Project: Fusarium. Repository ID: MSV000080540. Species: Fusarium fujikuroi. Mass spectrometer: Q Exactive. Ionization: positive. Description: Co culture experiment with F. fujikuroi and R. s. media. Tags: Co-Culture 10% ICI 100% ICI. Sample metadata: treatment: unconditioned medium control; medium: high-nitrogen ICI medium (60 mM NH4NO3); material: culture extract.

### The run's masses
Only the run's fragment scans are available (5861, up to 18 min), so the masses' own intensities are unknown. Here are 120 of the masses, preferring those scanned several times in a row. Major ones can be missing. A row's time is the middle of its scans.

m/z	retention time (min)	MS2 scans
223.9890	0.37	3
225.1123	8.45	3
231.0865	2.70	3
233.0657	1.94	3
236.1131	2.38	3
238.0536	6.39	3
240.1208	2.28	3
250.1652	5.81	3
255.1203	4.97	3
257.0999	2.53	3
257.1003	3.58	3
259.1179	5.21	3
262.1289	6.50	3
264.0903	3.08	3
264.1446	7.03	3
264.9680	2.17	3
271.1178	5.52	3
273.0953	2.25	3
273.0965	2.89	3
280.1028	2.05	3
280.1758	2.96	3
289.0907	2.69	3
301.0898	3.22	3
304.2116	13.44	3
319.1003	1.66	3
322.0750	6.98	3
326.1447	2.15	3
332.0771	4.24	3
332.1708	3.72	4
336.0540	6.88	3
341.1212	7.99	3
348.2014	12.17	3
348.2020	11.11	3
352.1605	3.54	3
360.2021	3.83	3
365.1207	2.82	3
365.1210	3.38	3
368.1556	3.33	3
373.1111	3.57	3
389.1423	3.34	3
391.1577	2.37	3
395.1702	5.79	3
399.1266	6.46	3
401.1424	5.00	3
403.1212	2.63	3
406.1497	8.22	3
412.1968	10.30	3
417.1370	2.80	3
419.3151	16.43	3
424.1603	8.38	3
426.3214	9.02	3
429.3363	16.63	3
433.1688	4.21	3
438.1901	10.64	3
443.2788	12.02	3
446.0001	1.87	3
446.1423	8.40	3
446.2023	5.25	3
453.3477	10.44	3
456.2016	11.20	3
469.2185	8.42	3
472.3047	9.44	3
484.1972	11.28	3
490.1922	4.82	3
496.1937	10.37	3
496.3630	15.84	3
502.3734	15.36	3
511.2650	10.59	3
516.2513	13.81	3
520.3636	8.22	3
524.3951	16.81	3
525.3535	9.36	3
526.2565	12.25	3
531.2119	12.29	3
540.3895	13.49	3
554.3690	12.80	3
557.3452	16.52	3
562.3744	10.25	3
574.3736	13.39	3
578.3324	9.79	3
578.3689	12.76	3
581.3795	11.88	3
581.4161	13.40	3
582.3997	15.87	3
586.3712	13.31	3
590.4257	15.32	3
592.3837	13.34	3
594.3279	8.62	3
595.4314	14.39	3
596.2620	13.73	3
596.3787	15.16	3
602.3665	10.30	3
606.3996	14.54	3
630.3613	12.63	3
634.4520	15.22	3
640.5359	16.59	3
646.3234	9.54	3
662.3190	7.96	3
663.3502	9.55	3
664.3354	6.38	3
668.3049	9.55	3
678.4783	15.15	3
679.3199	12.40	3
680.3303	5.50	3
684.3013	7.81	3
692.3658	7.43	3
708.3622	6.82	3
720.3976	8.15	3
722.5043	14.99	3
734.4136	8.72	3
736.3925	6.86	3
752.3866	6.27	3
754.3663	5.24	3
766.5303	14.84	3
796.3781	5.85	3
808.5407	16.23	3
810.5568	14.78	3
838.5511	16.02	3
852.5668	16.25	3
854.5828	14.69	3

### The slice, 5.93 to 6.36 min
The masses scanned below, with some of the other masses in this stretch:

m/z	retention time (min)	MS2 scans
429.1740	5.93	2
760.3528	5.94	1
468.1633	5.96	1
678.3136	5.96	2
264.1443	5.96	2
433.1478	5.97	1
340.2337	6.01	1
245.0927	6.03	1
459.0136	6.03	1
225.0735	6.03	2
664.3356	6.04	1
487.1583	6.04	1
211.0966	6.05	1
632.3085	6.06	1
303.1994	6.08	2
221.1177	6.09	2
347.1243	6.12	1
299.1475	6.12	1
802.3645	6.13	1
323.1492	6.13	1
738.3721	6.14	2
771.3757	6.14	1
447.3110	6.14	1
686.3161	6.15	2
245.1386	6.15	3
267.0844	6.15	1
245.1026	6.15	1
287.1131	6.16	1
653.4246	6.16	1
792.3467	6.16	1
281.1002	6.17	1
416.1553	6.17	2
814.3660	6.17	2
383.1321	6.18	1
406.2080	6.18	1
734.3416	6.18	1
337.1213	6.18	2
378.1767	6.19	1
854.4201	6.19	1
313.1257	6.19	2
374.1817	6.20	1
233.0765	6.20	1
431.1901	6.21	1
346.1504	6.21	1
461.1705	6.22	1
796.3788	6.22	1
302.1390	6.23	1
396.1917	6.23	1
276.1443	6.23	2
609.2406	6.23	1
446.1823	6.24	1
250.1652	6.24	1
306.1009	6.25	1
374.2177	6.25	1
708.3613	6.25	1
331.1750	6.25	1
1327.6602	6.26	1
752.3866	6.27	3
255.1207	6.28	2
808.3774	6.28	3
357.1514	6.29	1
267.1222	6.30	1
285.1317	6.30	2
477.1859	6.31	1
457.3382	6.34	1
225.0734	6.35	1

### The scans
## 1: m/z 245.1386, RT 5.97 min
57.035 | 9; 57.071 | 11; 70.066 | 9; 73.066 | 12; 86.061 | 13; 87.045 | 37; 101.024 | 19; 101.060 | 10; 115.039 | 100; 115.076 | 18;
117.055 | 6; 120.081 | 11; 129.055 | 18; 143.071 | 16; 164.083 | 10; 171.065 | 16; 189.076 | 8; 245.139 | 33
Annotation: Low-mass fragments fit 129.055 C6H9O3+, 120.081 C8H10N+, 117.055 C5H9O3+, 115.076 C6H11O2+, 115.039 C5H7O3+, 101.060 C5H9O2+, 101.024 C4H5O3+, 87.045 C4H7O2+, 86.061 C4H8NO+.

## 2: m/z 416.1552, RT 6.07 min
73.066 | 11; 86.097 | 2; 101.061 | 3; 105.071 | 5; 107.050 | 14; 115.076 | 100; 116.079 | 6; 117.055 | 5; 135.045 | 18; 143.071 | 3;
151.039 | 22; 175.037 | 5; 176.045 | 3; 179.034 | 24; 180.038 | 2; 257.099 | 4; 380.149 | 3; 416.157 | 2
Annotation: Low-mass fragments fit 117.055 C5H9O3+, 115.076 C6H11O2+, 107.050 C7H7O+.

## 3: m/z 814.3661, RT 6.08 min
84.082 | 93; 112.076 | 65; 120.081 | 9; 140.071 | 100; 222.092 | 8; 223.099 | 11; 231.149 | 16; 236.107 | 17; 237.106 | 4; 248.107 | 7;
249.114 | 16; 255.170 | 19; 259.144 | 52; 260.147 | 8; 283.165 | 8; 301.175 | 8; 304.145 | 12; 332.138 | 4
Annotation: Low-mass fragments fit 140.071 C7H10NO2+, 120.081 C8H10N+, 112.076 C6H10NO+, 84.082 C5H10N+. Often a marker: 84.082 (lysine or pipecolate immonium); isomers are possible.

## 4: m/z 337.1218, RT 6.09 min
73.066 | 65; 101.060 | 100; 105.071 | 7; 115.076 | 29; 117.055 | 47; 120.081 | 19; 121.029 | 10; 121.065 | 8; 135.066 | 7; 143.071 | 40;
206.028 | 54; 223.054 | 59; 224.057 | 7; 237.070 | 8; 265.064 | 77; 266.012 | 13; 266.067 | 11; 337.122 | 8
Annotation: Tentative composition C16H21N2O4S+.
Peak assignments: m/z 337.122 C16H21N2O4S+ (precursor); m/z 265.064 C12H13N2O3S+ loss of C4H8O; m/z 237.070 C11H13N2O2S+ loss of C5H8O2; m/z 223.054 C10H11N2O2S+ loss of C6H10O2; m/z 206.028 C10H8NO2S+ loss of C6H13NO2; m/z 135.066 C5H11O4+; m/z 121.065 C8H9O+; m/z 121.029 C7H5O2+; m/z 120.081 C8H10N+; m/z 117.055 C5H9O3+; m/z 115.076 C6H11O2+; m/z 105.071 C8H9+; m/z 101.060 C5H9O2+; m/z 73.066 C4H9O+

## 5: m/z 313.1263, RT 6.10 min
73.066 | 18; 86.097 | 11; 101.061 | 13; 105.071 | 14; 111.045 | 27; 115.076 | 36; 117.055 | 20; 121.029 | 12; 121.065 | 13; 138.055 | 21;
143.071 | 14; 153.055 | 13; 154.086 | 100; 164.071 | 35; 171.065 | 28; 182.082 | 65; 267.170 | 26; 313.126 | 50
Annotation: Low-mass fragments fit 138.055 C7H8NO2+, 121.065 C8H9O+, 117.055 C5H9O3+, 115.076 C6H11O2+, 111.045 C6H7O2+, 105.071 C8H9+, 101.061 C5H9O2+, 86.097 C5H12N+, 73.066 C4H9O+.

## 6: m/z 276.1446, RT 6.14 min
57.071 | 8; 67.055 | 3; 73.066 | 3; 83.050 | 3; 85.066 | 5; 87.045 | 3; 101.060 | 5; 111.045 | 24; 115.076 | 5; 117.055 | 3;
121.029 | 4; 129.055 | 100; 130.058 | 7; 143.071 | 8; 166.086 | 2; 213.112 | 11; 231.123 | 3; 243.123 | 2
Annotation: Low-mass fragments fit 129.055 C6H9O3+, 115.076 C6H11O2+, 111.045 C6H7O2+, 101.060 C5H9O2+, 85.066 C5H9O+. Ranked ion formulas (unconfirmed): C12H22NO6+ 0.49.

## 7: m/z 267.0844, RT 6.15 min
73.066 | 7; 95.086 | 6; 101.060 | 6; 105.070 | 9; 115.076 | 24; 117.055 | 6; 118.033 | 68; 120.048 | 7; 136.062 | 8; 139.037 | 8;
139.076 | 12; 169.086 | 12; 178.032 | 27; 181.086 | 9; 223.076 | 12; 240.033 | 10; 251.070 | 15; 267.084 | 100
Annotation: Tentative composition C11H16NaO6+. Another ion of the same compound would help confirm this.

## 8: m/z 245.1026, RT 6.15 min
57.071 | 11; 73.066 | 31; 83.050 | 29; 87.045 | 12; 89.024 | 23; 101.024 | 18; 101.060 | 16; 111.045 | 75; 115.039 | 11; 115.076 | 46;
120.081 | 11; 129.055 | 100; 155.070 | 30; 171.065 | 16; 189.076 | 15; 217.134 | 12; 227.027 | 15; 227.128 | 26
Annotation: Neutral losses: C6H10O5 to 83.050. Low-mass fragments fit 129.055 C6H9O3+, 120.081 C8H10N+, 115.076 C6H11O2+, 115.039 C5H7O3+, 111.045 C6H7O2+, 101.060 C5H9O2+, 101.024 C4H5O3+, 89.024 C3H5O3+, 87.045 C4H7O2+, 83.050 C5H7O+. Ranked ion formulas (unconfirmed): C11H17O6+ 0.41.

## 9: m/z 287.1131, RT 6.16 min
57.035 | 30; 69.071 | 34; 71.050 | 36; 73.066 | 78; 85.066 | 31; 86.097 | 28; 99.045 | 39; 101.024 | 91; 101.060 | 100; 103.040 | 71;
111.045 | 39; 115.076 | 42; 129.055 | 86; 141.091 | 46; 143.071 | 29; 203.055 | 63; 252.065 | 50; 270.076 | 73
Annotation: Low-mass fragments fit 129.055 C6H9O3+, 115.076 C6H11O2+, 111.045 C6H7O2+, 103.040 C4H7O3+, 101.060 C5H9O2+, 101.024 C4H5O3+, 99.045 C5H7O2+, 86.097 C5H12N+, 85.066 C5H9O+. Often a marker: 86.097 (leucine or isoleucine immonium); isomers are possible. Ranked ion formulas (unconfirmed): C14H15N4O3+ 0.36.

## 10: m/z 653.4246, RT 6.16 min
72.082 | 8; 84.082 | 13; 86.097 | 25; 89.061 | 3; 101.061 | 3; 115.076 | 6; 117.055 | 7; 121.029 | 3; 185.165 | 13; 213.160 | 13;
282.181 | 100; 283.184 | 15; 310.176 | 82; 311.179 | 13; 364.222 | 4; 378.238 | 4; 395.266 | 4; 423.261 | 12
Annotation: Low-mass fragments fit 117.055 C5H9O3+, 115.076 C6H11O2+, 86.097 C5H12N+, 84.082 C5H10N+, 72.082 C4H10N+. Often a marker: 86.097 (leucine or isoleucine immonium); isomers are possible.

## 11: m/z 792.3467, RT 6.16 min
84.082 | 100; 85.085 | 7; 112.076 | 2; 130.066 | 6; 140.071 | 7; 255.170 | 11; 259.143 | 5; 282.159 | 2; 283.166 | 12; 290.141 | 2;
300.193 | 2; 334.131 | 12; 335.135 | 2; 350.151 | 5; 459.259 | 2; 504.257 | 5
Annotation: Low-mass fragments fit 140.071 C7H10NO2+, 130.066 C9H8N+, 84.082 C5H10N+. Often a marker: 84.082 (lysine or pipecolate immonium); isomers are possible.

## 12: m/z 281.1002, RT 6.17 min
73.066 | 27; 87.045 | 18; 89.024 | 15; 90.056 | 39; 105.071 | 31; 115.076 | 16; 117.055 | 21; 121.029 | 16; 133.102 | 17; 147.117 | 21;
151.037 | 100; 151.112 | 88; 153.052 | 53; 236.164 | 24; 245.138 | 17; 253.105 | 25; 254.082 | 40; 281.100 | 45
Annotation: Tentative composition C14H17O6+. A better scan would help confirm this.

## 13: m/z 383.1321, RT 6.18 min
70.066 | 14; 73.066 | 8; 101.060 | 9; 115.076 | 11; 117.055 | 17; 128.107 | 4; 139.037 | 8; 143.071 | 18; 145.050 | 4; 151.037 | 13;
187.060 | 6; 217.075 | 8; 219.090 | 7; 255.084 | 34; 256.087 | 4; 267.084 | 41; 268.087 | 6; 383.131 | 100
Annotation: Low-mass fragments fit 128.107 C7H14NO+, 117.055 C5H9O3+, 115.076 C6H11O2+, 101.060 C5H9O2+.

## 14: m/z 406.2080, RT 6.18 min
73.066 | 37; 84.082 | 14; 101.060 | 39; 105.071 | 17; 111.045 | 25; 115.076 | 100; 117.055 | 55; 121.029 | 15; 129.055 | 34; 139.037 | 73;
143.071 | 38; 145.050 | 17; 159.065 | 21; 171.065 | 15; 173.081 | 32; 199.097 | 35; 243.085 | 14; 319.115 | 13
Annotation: Low-mass fragments fit 129.055 C6H9O3+, 117.055 C5H9O3+, 115.076 C6H11O2+, 111.045 C6H7O2+, 105.071 C8H9+, 101.060 C5H9O2+, 84.082 C5H10N+.

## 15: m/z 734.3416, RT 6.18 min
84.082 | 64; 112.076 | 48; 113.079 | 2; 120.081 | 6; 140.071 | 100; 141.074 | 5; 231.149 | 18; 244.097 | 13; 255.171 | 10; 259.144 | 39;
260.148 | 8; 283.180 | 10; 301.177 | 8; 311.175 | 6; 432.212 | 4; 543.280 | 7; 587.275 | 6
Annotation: Low-mass fragments fit 140.071 C7H10NO2+, 120.081 C8H10N+, 112.076 C6H10NO+, 84.082 C5H10N+. Often a marker: 84.082 (lysine or pipecolate immonium); isomers are possible.

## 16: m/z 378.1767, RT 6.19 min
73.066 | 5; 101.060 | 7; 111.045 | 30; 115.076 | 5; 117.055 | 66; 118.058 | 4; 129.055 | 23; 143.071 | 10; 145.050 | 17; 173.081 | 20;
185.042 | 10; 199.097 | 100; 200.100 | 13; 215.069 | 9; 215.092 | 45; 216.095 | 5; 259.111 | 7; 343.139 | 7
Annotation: Low-mass fragments fit 129.055 C6H9O3+, 117.055 C5H9O3+, 115.076 C6H11O2+, 111.045 C6H7O2+, 101.060 C5H9O2+.

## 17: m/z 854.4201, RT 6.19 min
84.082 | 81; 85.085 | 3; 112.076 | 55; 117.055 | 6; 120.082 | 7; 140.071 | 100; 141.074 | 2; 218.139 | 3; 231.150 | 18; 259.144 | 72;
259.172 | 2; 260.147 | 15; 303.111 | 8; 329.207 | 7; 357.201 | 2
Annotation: Low-mass fragments fit 140.071 C7H10NO2+, 120.082 C8H10N+, 117.055 C5H9O3+, 112.076 C6H10NO+, 84.082 C5H10N+. Often a marker: 84.082 (lysine or pipecolate immonium); isomers are possible.

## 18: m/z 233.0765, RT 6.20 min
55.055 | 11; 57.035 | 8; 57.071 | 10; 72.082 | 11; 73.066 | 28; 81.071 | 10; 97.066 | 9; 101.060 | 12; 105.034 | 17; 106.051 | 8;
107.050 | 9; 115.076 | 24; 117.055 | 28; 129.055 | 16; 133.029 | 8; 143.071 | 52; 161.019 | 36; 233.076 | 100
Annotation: Low-mass fragments fit 129.055 C6H9O3+, 117.055 C5H9O3+, 107.050 C7H7O+, 106.051 C3H8NO3+, 101.060 C5H9O2+, 81.071 C6H9+.

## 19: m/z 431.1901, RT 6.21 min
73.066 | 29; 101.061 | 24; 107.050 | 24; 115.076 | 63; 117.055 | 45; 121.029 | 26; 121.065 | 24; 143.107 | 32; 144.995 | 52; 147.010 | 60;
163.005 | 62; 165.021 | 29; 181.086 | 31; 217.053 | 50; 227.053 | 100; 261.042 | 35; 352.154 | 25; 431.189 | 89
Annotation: Low-mass fragments fit 121.065 C8H9O+, 117.055 C5H9O3+, 115.076 C6H11O2+, 107.050 C7H7O+, 101.061 C5H9O2+, 73.066 C4H9O+.

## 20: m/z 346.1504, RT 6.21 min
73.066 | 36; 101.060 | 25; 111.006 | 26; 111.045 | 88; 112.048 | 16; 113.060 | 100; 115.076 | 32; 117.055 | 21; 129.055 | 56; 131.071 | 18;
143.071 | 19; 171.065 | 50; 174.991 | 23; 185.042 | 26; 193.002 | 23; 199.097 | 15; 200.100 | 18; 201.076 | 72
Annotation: Low-mass fragments fit 131.071 C6H11O3+, 129.055 C6H9O3+, 117.055 C5H9O3+, 115.076 C6H11O2+, 113.060 C6H9O2+, 111.045 C6H7O2+, 101.060 C5H9O2+. Ranked ion formulas (unconfirmed): C15H24NO8+ 0.15.

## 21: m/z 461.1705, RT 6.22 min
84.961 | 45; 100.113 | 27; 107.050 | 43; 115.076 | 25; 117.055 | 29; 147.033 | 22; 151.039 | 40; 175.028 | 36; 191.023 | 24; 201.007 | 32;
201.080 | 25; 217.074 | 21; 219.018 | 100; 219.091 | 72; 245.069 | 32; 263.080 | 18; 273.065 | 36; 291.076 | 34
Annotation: Low-mass fragments fit 117.055 C5H9O3+, 115.076 C6H11O2+, 107.050 C7H7O+, 100.113 C6H14N+.

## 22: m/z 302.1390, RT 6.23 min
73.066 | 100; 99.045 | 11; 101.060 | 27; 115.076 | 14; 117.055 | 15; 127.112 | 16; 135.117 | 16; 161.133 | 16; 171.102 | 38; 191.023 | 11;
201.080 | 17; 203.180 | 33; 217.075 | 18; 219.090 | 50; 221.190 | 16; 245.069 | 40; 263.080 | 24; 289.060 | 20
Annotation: Ranked ion formulas (unconfirmed): C17H20NO4+ 0.73. Top candidate: [M+H]+ of C17H19NO4. Under C17H20NO4+: assigned ions: 171.102 C9H15O3+, 161.133 C12H17+, 135.117 C10H15+, 127.112 C8H15O+, 117.055 C5H9O3+, 115.076 C6H11O2+, 101.060 C5H9O2+, 99.045 C5H7O2+, 73.066 C4H9O+.

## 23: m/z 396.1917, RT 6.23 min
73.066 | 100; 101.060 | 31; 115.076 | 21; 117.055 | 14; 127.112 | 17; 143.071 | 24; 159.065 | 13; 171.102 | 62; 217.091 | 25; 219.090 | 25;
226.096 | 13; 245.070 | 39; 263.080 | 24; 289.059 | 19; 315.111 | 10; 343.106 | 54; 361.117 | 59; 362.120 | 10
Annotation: Low-mass fragments fit 127.112 C8H15O+, 117.055 C5H9O3+, 115.076 C6H11O2+, 101.060 C5H9O2+, 73.066 C4H9O+.

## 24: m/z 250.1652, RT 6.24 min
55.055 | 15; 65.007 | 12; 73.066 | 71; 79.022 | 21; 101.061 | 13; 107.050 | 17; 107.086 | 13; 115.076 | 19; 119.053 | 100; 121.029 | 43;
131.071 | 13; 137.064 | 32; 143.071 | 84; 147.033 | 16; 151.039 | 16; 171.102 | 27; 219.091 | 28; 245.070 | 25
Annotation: Tentative composition C11H24NO5+. A better scan would help confirm this. Much of the strong signal is not assigned to this ion.

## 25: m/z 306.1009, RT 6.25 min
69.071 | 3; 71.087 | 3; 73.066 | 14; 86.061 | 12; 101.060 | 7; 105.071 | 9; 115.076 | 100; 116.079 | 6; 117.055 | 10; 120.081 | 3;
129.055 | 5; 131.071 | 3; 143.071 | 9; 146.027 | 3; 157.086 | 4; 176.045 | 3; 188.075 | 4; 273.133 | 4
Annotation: Ranked ion formulas (unconfirmed): C12H20NO6S+ 0.53. Top candidate: [M+H]+ of C12H19NO6S. Under C12H20NO6S+: assigned ions: 129.055 C6H9O3+, 117.055 C5H9O3+, 115.076 C6H11O2+, 105.071 C8H9+, 101.060 C5H9O2+, 86.061 C4H8NO+, 73.066 C4H9O+.

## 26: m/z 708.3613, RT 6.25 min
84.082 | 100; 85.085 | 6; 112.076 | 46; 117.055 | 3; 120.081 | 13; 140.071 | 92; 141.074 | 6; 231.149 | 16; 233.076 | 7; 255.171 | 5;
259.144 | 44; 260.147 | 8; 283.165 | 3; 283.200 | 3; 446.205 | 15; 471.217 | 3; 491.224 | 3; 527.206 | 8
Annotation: Low-mass fragments fit 140.071 C7H10NO2+, 120.081 C8H10N+, 112.076 C6H10NO+, 84.082 C5H10N+. Often a marker: 84.082 (lysine or pipecolate immonium); isomers are possible.

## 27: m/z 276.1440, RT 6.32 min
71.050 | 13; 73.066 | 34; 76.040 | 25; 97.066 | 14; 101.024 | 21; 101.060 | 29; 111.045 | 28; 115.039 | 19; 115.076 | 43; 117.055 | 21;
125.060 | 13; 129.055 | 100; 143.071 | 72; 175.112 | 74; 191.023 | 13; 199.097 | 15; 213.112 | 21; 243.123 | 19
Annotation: Tentative composition C12H22NO6+. This spectrum alone may not be enough to confirm it.
Peak assignments: m/z 213.112 C11H17O4+ loss of CH5NO2; m/z 199.097 C10H15O4+ loss of C2H7NO2; m/z 129.055 C6H9O3+ loss of C6H13NO3; m/z 125.060 C7H9O2+ loss of C5H13NO4; m/z 117.055 C5H9O3+ loss of C7H13NO3; m/z 115.076 C6H11O2+ loss of C6H11NO4; m/z 115.039 C5H7O3+ loss of C7H15NO3; m/z 111.045 C6H7O2+ loss of C6H15NO4; m/z 101.060 C5H9O2+ loss of C7H13NO4; m/z 101.024 C4H5O3+ loss of C8H17NO3; m/z 97.066 C6H9O+ loss of C6H13NO5; m/z 76.040 C2H6NO2+; m/z 73.066 C4H9O+; m/z 71.050 C4H7O+

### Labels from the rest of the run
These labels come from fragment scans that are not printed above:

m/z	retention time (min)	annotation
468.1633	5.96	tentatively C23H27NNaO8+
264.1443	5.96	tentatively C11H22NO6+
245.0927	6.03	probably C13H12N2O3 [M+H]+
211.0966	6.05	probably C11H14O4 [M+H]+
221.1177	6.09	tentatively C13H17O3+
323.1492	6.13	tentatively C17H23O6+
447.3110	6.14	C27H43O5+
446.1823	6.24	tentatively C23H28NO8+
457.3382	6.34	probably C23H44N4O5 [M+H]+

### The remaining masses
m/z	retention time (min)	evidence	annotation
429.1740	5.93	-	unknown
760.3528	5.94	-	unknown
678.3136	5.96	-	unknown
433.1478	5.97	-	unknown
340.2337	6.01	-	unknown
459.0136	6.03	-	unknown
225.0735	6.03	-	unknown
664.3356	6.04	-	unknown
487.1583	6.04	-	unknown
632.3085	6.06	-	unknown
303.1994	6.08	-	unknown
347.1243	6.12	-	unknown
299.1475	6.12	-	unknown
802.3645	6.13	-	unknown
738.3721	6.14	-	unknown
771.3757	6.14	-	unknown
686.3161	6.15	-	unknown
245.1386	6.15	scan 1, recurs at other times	unknown (perhaps background, or a peak's tail)
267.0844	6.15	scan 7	tentatively C11H16NaO6+
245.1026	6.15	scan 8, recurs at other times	unknown (perhaps background, or a peak's tail)
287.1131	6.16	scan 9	unknown
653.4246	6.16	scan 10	unknown
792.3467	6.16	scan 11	unknown
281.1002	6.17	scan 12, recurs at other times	tentatively C14H17O6+ (perhaps background, or a peak's tail)
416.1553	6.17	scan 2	unknown
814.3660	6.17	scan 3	unknown
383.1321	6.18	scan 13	unknown
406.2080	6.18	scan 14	unknown
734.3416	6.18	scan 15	unknown
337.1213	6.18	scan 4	tentatively C16H21N2O4S+
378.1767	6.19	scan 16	unknown
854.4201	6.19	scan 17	unknown
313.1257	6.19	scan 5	unknown
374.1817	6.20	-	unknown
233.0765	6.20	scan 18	unknown
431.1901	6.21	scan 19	unknown
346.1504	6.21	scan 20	unknown
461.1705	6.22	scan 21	unknown
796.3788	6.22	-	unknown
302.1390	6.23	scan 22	unknown
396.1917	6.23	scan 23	unknown
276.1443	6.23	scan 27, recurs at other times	tentatively C12H22NO6+ (perhaps background, or a peak's tail)
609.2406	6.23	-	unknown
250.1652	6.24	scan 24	tentatively C11H24NO5+ (the spectrum may be mixed)
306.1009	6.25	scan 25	unknown
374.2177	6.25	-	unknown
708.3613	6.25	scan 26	unknown
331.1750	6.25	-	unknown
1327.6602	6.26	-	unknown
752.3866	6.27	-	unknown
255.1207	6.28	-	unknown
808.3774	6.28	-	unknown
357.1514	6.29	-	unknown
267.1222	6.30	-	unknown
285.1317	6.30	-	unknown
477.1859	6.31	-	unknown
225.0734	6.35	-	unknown